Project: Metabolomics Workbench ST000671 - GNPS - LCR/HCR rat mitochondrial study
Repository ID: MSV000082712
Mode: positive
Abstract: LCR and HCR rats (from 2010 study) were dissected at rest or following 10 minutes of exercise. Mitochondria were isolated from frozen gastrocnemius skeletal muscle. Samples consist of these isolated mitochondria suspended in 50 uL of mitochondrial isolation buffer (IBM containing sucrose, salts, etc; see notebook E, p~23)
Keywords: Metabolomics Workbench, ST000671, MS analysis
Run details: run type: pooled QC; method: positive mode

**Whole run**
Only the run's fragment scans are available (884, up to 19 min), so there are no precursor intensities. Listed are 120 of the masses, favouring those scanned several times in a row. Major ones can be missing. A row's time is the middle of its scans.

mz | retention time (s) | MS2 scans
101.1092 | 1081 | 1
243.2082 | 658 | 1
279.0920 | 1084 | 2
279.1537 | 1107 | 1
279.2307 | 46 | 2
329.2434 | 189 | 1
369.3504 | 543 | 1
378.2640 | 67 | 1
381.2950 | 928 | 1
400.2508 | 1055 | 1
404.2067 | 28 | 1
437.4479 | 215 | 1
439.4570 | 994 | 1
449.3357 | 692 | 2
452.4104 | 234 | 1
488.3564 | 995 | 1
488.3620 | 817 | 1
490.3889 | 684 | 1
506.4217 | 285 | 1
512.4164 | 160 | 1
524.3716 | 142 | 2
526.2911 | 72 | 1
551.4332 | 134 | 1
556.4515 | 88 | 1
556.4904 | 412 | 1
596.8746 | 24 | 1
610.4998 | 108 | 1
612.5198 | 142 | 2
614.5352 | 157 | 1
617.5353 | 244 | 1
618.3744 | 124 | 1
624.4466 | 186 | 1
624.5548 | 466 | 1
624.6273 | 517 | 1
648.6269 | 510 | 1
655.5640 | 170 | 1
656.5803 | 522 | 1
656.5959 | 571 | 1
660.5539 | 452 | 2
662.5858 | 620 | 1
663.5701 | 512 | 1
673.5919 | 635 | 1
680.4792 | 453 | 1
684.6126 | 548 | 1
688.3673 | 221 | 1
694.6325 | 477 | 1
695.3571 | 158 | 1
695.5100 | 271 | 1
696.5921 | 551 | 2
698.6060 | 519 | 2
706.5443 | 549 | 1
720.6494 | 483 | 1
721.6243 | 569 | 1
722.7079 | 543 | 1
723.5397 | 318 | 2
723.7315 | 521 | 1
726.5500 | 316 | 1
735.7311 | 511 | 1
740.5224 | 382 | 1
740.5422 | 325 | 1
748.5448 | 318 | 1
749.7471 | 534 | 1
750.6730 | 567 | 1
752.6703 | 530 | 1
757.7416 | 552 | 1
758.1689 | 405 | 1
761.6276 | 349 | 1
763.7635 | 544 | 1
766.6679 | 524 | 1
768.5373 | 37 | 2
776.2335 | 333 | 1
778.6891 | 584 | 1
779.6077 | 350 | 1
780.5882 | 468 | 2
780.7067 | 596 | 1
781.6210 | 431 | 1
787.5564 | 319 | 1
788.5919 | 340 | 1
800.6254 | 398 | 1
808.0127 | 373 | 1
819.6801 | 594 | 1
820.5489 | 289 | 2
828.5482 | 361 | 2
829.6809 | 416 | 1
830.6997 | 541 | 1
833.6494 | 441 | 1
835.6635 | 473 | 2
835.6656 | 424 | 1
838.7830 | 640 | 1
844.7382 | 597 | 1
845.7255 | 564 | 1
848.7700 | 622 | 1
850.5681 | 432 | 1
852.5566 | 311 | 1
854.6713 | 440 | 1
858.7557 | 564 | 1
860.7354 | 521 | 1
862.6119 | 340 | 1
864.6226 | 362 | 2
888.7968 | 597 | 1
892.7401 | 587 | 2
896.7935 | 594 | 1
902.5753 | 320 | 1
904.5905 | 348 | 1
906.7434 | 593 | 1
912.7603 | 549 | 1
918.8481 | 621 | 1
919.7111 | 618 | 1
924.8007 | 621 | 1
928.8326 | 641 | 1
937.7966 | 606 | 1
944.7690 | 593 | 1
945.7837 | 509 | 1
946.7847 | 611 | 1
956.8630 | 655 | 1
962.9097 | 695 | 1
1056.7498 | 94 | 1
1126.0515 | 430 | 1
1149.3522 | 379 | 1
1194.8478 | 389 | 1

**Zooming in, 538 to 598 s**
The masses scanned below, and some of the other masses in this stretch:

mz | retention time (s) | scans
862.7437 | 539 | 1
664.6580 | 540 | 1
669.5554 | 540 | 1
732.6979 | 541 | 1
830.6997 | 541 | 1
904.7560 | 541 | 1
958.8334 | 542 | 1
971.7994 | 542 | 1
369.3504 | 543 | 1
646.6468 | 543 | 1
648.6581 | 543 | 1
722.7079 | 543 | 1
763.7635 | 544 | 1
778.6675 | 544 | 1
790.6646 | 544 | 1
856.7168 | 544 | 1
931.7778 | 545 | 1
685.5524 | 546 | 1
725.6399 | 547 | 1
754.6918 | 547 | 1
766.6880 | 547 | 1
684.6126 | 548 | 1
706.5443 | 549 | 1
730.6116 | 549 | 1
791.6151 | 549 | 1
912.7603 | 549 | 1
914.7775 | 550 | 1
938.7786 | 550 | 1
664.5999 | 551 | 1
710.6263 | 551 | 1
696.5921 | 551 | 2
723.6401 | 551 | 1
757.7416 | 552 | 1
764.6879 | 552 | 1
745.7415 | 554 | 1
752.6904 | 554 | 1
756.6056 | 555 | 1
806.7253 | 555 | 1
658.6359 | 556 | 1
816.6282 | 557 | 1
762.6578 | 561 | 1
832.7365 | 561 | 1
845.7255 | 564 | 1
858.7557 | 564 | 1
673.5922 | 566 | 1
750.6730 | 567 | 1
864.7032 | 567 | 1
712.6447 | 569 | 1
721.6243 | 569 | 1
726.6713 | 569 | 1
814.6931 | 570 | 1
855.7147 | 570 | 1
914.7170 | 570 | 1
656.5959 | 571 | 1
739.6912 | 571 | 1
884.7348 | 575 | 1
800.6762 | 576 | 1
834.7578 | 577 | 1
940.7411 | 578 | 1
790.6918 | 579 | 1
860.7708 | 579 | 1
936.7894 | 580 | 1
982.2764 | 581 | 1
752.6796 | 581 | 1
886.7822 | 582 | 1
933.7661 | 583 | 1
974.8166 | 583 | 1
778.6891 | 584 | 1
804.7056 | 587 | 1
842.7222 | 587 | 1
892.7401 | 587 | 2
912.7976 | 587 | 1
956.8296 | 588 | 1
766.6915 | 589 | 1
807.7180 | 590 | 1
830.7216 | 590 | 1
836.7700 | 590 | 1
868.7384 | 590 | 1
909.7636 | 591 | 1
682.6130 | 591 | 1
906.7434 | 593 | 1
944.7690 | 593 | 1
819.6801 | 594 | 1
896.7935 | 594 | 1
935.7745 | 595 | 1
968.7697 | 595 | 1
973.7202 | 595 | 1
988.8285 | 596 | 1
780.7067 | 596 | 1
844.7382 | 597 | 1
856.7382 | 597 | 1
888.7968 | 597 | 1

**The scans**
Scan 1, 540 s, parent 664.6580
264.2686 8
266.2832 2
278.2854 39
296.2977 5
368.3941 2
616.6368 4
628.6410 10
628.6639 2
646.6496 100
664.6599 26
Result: The ion is C43H86NO3+. Confidence 1.00. Likely class: Sphingolipids.
Assigned peaks:
- 264.2686 = C18H34N+
- 278.2854 = C19H36N+
- 296.2977 = C19H38NO+
- 628.6410 = C43H82NO+
- 646.6496 = C43H84NO2+
- 664.6599 = C43H86NO3+ (precursor)

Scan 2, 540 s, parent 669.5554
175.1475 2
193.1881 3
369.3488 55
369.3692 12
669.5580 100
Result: A weak lead: CE 18:3, C45H74O2, [M+Na]+. Confidence 0.52.

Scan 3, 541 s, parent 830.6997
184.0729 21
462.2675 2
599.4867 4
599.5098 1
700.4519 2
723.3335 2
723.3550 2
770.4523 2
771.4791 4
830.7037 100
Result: Lipid: PC O-40:1 (C48H96NO7P, [M+H]+).

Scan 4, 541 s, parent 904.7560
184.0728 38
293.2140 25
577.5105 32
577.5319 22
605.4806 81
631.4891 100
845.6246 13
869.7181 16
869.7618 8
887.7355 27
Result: Precursor ion composition C55H102NO8+; no structure assigned.
Assigned peaks:
- 293.2140 = C18H29O3+
- 577.5105 = C36H67NO4+•
- 605.4806 = C37H65O6+
- 887.7355 = C55H99O8+

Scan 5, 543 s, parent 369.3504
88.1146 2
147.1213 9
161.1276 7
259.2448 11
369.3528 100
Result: Tentative composition C27H45+. Possibly formed in the source.

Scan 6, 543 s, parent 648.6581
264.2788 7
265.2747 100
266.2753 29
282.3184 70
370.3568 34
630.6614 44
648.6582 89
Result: Tentative composition C43H84NO2+. The selected precursor is its M+2 isotope peak.

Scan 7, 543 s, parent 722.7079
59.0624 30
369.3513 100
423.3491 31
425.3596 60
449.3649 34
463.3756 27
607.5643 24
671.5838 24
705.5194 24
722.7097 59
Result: Not annotated.

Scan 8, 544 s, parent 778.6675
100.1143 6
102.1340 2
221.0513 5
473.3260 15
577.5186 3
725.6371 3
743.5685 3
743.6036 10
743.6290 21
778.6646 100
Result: Unassigned.

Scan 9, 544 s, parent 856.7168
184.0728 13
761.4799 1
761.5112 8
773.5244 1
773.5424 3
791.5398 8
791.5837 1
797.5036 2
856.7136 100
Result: Level 3: PC O-42:2 | C50H98NO7P | [M+H]+.

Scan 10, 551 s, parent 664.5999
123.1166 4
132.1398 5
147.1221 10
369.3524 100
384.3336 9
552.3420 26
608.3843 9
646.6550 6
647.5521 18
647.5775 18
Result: Level 3: CE 18:3 | C45H74O2 | [M+NH4]+.
Assigned peaks:
- 132.1398 = C7H18NO+
- 369.3524 = C27H45+
- 647.5775 = C45H75O2+

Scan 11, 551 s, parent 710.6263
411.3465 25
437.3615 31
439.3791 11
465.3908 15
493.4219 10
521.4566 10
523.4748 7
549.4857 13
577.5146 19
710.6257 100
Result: Lipid: TG 40:1 (C43H80O6, [M+NH4]+).
Assigned peaks:
- 411.3465 = C25H47O4+
- 437.3615 = C27H49O4+
- 439.3791 = C27H51O4+
- 521.4566 = C33H61O4+
- 523.4748 = C33H63O4+
- 710.6257 = C43H84NO6+ (precursor)

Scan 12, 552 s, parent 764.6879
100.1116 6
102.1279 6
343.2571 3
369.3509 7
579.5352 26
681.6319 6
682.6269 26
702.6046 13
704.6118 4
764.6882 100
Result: Fragments with one fitting formula: 102.1279 C6H16N+, 100.1116 C6H14N+.

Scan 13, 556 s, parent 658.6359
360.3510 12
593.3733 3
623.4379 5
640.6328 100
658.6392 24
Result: Reads as inorganic or metal-containing ion. This scan alone may not settle the call. Confidence 0.66.

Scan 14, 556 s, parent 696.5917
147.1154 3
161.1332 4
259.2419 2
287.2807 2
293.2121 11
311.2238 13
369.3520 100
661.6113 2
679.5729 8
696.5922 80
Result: C45H78NO4+; most likely C45H74O4 as [M+NH4]+. No structure assigned. Confidence 0.99. Likely class: Steroids and steroid derivatives.
Assigned peaks:
- 293.2121 = C18H29O3+
- 311.2238 = C18H31O4+
- 369.3520 = C27H45+
- 679.5729 = C45H75O4+
- 696.5922 = C45H78NO4+ (precursor)

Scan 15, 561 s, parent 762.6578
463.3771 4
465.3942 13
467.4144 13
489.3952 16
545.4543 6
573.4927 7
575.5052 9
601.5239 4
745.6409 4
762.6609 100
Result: Lipid: TG 44:3 (C47H84O6, [M+NH4]+).
Assigned peaks:
- 463.3771 = C29H51O4+
- 465.3942 = C29H53O4+
- 489.3952 = C31H53O4+
- 573.4927 = C37H65O4+
- 575.5052 = C37H67O4+
- 601.5239 = C39H69O4+
- 745.6409 = C47H85O6+
- 762.6609 = C47H88NO6+ (precursor)

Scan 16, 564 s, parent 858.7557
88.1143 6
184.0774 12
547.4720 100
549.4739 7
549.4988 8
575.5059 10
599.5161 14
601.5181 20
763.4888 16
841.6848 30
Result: C54H100NO6+; most likely C54H96O6 as [M+NH4]+. No structure assigned. Confidence 0.92.
Assigned peaks:
- 184.0774 = C12H10NO+
- 547.4720 = C35H63O4+
- 575.5059 = C37H67O4+
- 601.5181 = C39H69O4+

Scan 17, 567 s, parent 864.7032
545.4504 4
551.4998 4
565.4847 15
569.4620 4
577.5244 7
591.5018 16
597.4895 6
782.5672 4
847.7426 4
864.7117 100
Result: The ion is C55H94NO6+. Confidence 0.99. Likely class: Glycerolipids.
Assigned peaks:
- 565.4847 = C35H65O5+
- 569.4620 = C37H61O4+
- 591.5018 = C37H67O5+
- 597.4895 = C39H65O4+
- 864.7117 = C55H94NO6+ (precursor)

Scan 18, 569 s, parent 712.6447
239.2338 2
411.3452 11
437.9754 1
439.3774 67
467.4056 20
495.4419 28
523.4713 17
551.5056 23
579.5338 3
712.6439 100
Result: triacylglycerol; TG 40:0; C43H82O6; [M+NH4]+.
Assigned peaks:
- 439.3774 = C27H51O4+
- 495.4419 = C31H59O4+
- 523.4713 = C33H63O4+
- 551.5056 = C35H67O4+
- 579.5338 = C37H71O4+
- 712.6439 = C43H86NO6+ (precursor)

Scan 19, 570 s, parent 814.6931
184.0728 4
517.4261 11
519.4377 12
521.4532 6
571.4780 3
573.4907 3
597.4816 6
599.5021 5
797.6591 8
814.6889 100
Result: Formula only (level 4): ion C51H92NO6+; adduct uncertain.
Assigned peaks:
- 517.4261 = C33H57O4+
- 571.4780 = C37H63O4+
- 573.4907 = C37H65O4+
- 599.5021 = C39H67O4+
- 814.6889 = C51H92NO6+ (precursor)

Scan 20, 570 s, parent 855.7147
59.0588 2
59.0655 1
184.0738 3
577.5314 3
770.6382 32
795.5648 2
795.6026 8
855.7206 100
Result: Tentative composition C53H95N2O6+. Another ion of the same compound would help confirm this.

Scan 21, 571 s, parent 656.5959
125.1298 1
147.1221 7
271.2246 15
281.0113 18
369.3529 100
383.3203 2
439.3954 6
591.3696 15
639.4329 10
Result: C43H78NO3+; most likely C43H74O3 as [M+NH4]+. No structure assigned. Confidence 0.72.
Assigned peaks:
- 369.3529 = C27H45+
- 439.3954 = C31H51O+

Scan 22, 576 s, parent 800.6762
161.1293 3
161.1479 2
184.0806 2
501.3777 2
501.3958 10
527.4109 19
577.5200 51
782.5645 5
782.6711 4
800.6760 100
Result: Tentative composition C50H90NO6+.
Assigned peaks:
- 501.3958 = C32H53O4+
- 527.4109 = C34H55O4+
- 577.5200 = C37H69O4+
- 782.6711 = C50H88NO5+
- 800.6760 = C50H90NO6+ (precursor)

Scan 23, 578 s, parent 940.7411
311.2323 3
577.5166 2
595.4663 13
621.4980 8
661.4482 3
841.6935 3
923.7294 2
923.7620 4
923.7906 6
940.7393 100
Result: Tentative composition C61H98NO6+.

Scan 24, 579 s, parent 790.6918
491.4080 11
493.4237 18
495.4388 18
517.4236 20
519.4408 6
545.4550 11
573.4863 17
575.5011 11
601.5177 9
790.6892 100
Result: Level 4: C49H92NO6+.
Assigned peaks:
- 519.4408 = C33H59O4+
- 601.5177 = C39H69O4+
- 790.6892 = C49H92NO6+ (precursor)

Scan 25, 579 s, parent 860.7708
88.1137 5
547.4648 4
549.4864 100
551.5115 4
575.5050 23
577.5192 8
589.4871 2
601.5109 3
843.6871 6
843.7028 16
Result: Lipid: TG 51:3 (C54H98O6, [M+NH4]+).
Assigned peaks:
- 575.5050 = C37H67O4+
- 577.5192 = C37H69O4+

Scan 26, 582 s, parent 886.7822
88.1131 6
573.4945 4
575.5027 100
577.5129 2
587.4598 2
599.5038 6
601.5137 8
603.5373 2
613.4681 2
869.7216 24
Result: C56H104NO6+; most likely C56H100O6 as [M+NH4]+. No structure assigned. Confidence 0.99.
Assigned peaks:
- 575.5027 = C37H67O4+
- 599.5038 = C39H67O4+

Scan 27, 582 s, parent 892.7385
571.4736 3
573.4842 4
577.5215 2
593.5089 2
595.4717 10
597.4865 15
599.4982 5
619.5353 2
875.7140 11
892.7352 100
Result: triacylglycerol; TG 54:8; C57H94O6; [M+NH4]+.
Assigned peaks:
- 571.4736 = C37H63O4+
- 577.5215 = C37H69O4+
- 595.4717 = C39H63O4+
- 597.4865 = C39H65O4+
- 875.7140 = C57H95O6+
- 892.7352 = C57H98NO6+ (precursor)

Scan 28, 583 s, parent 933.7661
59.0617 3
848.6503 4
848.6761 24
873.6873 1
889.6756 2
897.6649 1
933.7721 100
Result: A weak lead: PS O-46:1, C52H102NO9P, [M+NH4]+. This scan alone may not settle the call. Confidence 0.60.
Assigned peaks:
- 848.6761 = C47H95NO9P+
- 933.7721 = C52H106N2O9P+ (precursor)

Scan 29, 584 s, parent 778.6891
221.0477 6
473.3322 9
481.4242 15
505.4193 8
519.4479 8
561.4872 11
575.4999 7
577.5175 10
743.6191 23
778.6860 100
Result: The ion is best explained as C48H92NO6+.
Assigned peaks:
- 481.4242 = C30H57O4+
- 561.4872 = C36H65O4+
- 778.6860 = C48H92NO6+ (precursor)

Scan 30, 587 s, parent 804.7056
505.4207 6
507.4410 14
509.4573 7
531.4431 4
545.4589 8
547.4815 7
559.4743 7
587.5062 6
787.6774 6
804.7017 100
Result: Precursor ion composition C50H94NO6+; no structure assigned.
Assigned peaks:
- 507.4410 = C32H59O4+
- 509.4573 = C32H61O4+
- 531.4431 = C34H59O4+
- 545.4589 = C35H61O4+
- 559.4743 = C36H63O4+
- 587.5062 = C38H67O4+
- 804.7017 = C50H94NO6+ (precursor)

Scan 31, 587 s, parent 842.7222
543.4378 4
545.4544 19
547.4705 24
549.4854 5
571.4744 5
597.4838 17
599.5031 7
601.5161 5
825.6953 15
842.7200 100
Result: triacylglycerol; TG 50:5; C53H92O6; [M+NH4]+. Only the total of carbons and double bonds is known.
Assigned peaks:
- 571.4744 = C37H63O4+
- 599.5031 = C39H67O4+
- 825.6953 = C53H93O6+
- 842.7200 = C53H96NO6+ (precursor)

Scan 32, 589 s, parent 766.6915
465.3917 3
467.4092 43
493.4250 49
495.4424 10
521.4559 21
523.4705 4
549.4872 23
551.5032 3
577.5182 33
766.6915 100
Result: [M+NH4]+ of TG 44:1, C47H88O6 (rule-based lipid annotation). Only the total of carbons and double bonds is known.
Assigned peaks:
- 467.4092 = C29H55O4+
- 493.4250 = C31H57O4+
- 495.4424 = C31H59O4+
- 521.4559 = C33H61O4+
- 549.4872 = C35H65O4+
- 551.5032 = C35H67O4+
- 577.5182 = C37H69O4+
- 766.6915 = C47H92NO6+ (precursor)

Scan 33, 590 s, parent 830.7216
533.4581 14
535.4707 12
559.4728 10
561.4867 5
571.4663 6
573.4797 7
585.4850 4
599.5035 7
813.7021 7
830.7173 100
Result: Formula only (level 4): ion C52H96NO6+; adduct uncertain.
Assigned peaks:
- 533.4581 = C34H61O4+
- 559.4728 = C36H63O4+
- 561.4867 = C36H65O4+
- 573.4797 = C36H63NO4+•
- 599.5035 = C39H67O4+
- 813.7021 = C52H93O6+
- 830.7173 = C52H96NO6+ (precursor)

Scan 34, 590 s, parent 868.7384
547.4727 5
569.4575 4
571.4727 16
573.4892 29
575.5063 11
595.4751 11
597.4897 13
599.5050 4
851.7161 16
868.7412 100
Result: Lipid: TG 52:6 (C55H94O6, [M+NH4]+). Only the total of carbons and double bonds is known.
Assigned peaks:
- 547.4727 = C35H63O4+
- 569.4575 = C37H61O4+
- 571.4727 = C37H63O4+
- 573.4892 = C37H65O4+
- 575.5063 = C37H67O4+
- 595.4751 = C39H63O4+
- 597.4897 = C39H65O4+
- 599.5050 = C39H67O4+
- 851.7161 = C55H95O6+
- 868.7412 = C55H98NO6+ (precursor)

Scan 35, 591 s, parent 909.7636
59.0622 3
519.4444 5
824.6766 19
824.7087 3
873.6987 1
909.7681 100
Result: The ion is C57H101N2O6+. Another ion of the same compound would help confirm this. Confidence 0.93.
Assigned peaks:
- 519.4444 = C33H59O4+
- 824.6766 = C52H90NO6+
- 909.7681 = C57H101N2O6+ (precursor)

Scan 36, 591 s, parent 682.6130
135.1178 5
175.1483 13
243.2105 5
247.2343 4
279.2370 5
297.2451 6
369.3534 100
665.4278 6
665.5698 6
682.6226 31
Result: Lipid CE 18:2;O (C45H76O3, [M+NH4]+); chains and positions are not fixed. Confidence 0.94.
Assigned peaks:
- 135.1178 = C10H15+
- 175.1483 = C13H19+
- 243.2105 = C18H27+
- 297.2451 = C18H33O3+
- 369.3534 = C27H45+
- 682.6226 = C45H80NO3+ (precursor)

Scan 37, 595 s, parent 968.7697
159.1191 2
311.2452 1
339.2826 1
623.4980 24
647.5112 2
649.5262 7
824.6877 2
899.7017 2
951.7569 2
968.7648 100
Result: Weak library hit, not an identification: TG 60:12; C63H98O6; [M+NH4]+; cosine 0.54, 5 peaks.

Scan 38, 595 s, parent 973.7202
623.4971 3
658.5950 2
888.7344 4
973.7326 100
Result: Tentative composition C63H98NaO6+.
Assigned peaks:
- 658.5950 = C43H78O4+•
- 973.7326 = C63H98NaO6+ (precursor)

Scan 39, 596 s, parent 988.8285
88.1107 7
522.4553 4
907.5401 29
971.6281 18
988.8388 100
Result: Tentative composition C64H110NO6+. This scan alone may not settle the call.

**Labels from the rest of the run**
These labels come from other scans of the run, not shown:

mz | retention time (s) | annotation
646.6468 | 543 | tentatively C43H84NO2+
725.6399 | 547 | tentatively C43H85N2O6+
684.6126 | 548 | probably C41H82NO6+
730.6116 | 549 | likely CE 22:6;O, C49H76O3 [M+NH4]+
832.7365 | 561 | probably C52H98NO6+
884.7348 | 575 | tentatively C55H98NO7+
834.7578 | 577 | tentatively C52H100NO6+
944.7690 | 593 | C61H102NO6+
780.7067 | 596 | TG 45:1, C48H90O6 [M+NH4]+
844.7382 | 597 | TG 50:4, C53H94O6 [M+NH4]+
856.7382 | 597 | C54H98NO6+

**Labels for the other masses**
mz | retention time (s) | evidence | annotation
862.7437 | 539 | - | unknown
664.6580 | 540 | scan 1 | C43H86NO3+
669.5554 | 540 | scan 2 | tentatively CE 18:3, C45H74O2 [M+Na]+
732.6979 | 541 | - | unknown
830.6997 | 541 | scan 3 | PC O-40:1, C48H96NO7P [M+H]+
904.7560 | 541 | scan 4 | C55H102NO8+
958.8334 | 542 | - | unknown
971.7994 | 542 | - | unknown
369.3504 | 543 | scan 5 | tentatively C27H45+
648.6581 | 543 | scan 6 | perhaps an isotope peak of C43H84NO2+
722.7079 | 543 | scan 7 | unknown
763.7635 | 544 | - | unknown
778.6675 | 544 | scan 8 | unknown
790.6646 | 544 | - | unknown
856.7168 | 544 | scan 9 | PC O-42:2, C50H98NO7P [M+H]+
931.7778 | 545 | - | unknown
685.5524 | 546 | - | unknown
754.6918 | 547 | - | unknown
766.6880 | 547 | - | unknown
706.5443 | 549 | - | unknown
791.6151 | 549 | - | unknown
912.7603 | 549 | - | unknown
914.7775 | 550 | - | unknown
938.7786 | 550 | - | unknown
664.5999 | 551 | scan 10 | CE 18:3, C45H74O2 [M+NH4]+
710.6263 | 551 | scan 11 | TG 40:1, C43H80O6 [M+NH4]+
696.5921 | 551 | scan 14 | probably C45H74O4 [M+NH4]+
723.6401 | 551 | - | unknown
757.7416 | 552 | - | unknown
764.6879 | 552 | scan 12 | unknown
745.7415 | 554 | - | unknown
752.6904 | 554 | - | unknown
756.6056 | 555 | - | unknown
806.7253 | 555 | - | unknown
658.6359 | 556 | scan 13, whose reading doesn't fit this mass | unknown
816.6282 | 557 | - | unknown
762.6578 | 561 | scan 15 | TG 44:3, C47H84O6 [M+NH4]+
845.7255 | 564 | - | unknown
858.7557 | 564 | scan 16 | probably C54H96O6 [M+NH4]+
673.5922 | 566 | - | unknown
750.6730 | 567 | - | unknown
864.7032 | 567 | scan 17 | C55H94NO6+
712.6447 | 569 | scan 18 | TG 40:0, C43H82O6 [M+NH4]+
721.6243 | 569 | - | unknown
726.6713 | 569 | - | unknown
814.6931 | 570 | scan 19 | C51H92NO6+
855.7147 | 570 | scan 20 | tentatively C53H95N2O6+
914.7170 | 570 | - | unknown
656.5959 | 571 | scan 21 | probably C43H74O3 [M+NH4]+
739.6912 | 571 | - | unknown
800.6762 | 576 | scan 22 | tentatively C50H90NO6+
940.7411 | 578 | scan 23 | tentatively C61H98NO6+
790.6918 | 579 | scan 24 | C49H92NO6+
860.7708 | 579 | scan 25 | TG 51:3, C54H98O6 [M+NH4]+
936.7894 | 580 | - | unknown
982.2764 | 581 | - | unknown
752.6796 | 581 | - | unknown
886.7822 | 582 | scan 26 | probably C56H100O6 [M+NH4]+
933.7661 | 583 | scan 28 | tentatively PS O-46:1, C52H102NO9P [M+NH4]+
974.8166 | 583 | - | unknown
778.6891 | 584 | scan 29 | C48H92NO6+
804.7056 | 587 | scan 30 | C50H94NO6+
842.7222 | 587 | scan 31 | TG 50:5, C53H92O6 [M+NH4]+
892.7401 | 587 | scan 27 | TG 54:8, C57H94O6 [M+NH4]+
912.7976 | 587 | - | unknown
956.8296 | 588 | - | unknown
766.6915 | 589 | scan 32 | TG 44:1, C47H88O6 [M+NH4]+
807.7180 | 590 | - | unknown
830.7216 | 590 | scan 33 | C52H96NO6+
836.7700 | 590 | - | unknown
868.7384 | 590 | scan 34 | TG 52:6, C55H94O6 [M+NH4]+
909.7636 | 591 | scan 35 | probably C57H101N2O6+
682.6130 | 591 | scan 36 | CE 18:2;O, C45H76O3 [M+NH4]+
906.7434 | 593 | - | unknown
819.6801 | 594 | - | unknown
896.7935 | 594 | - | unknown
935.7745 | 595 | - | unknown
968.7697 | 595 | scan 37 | unknown
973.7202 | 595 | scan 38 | tentatively C63H98NaO6+
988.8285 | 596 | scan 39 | tentatively C64H110NO6+
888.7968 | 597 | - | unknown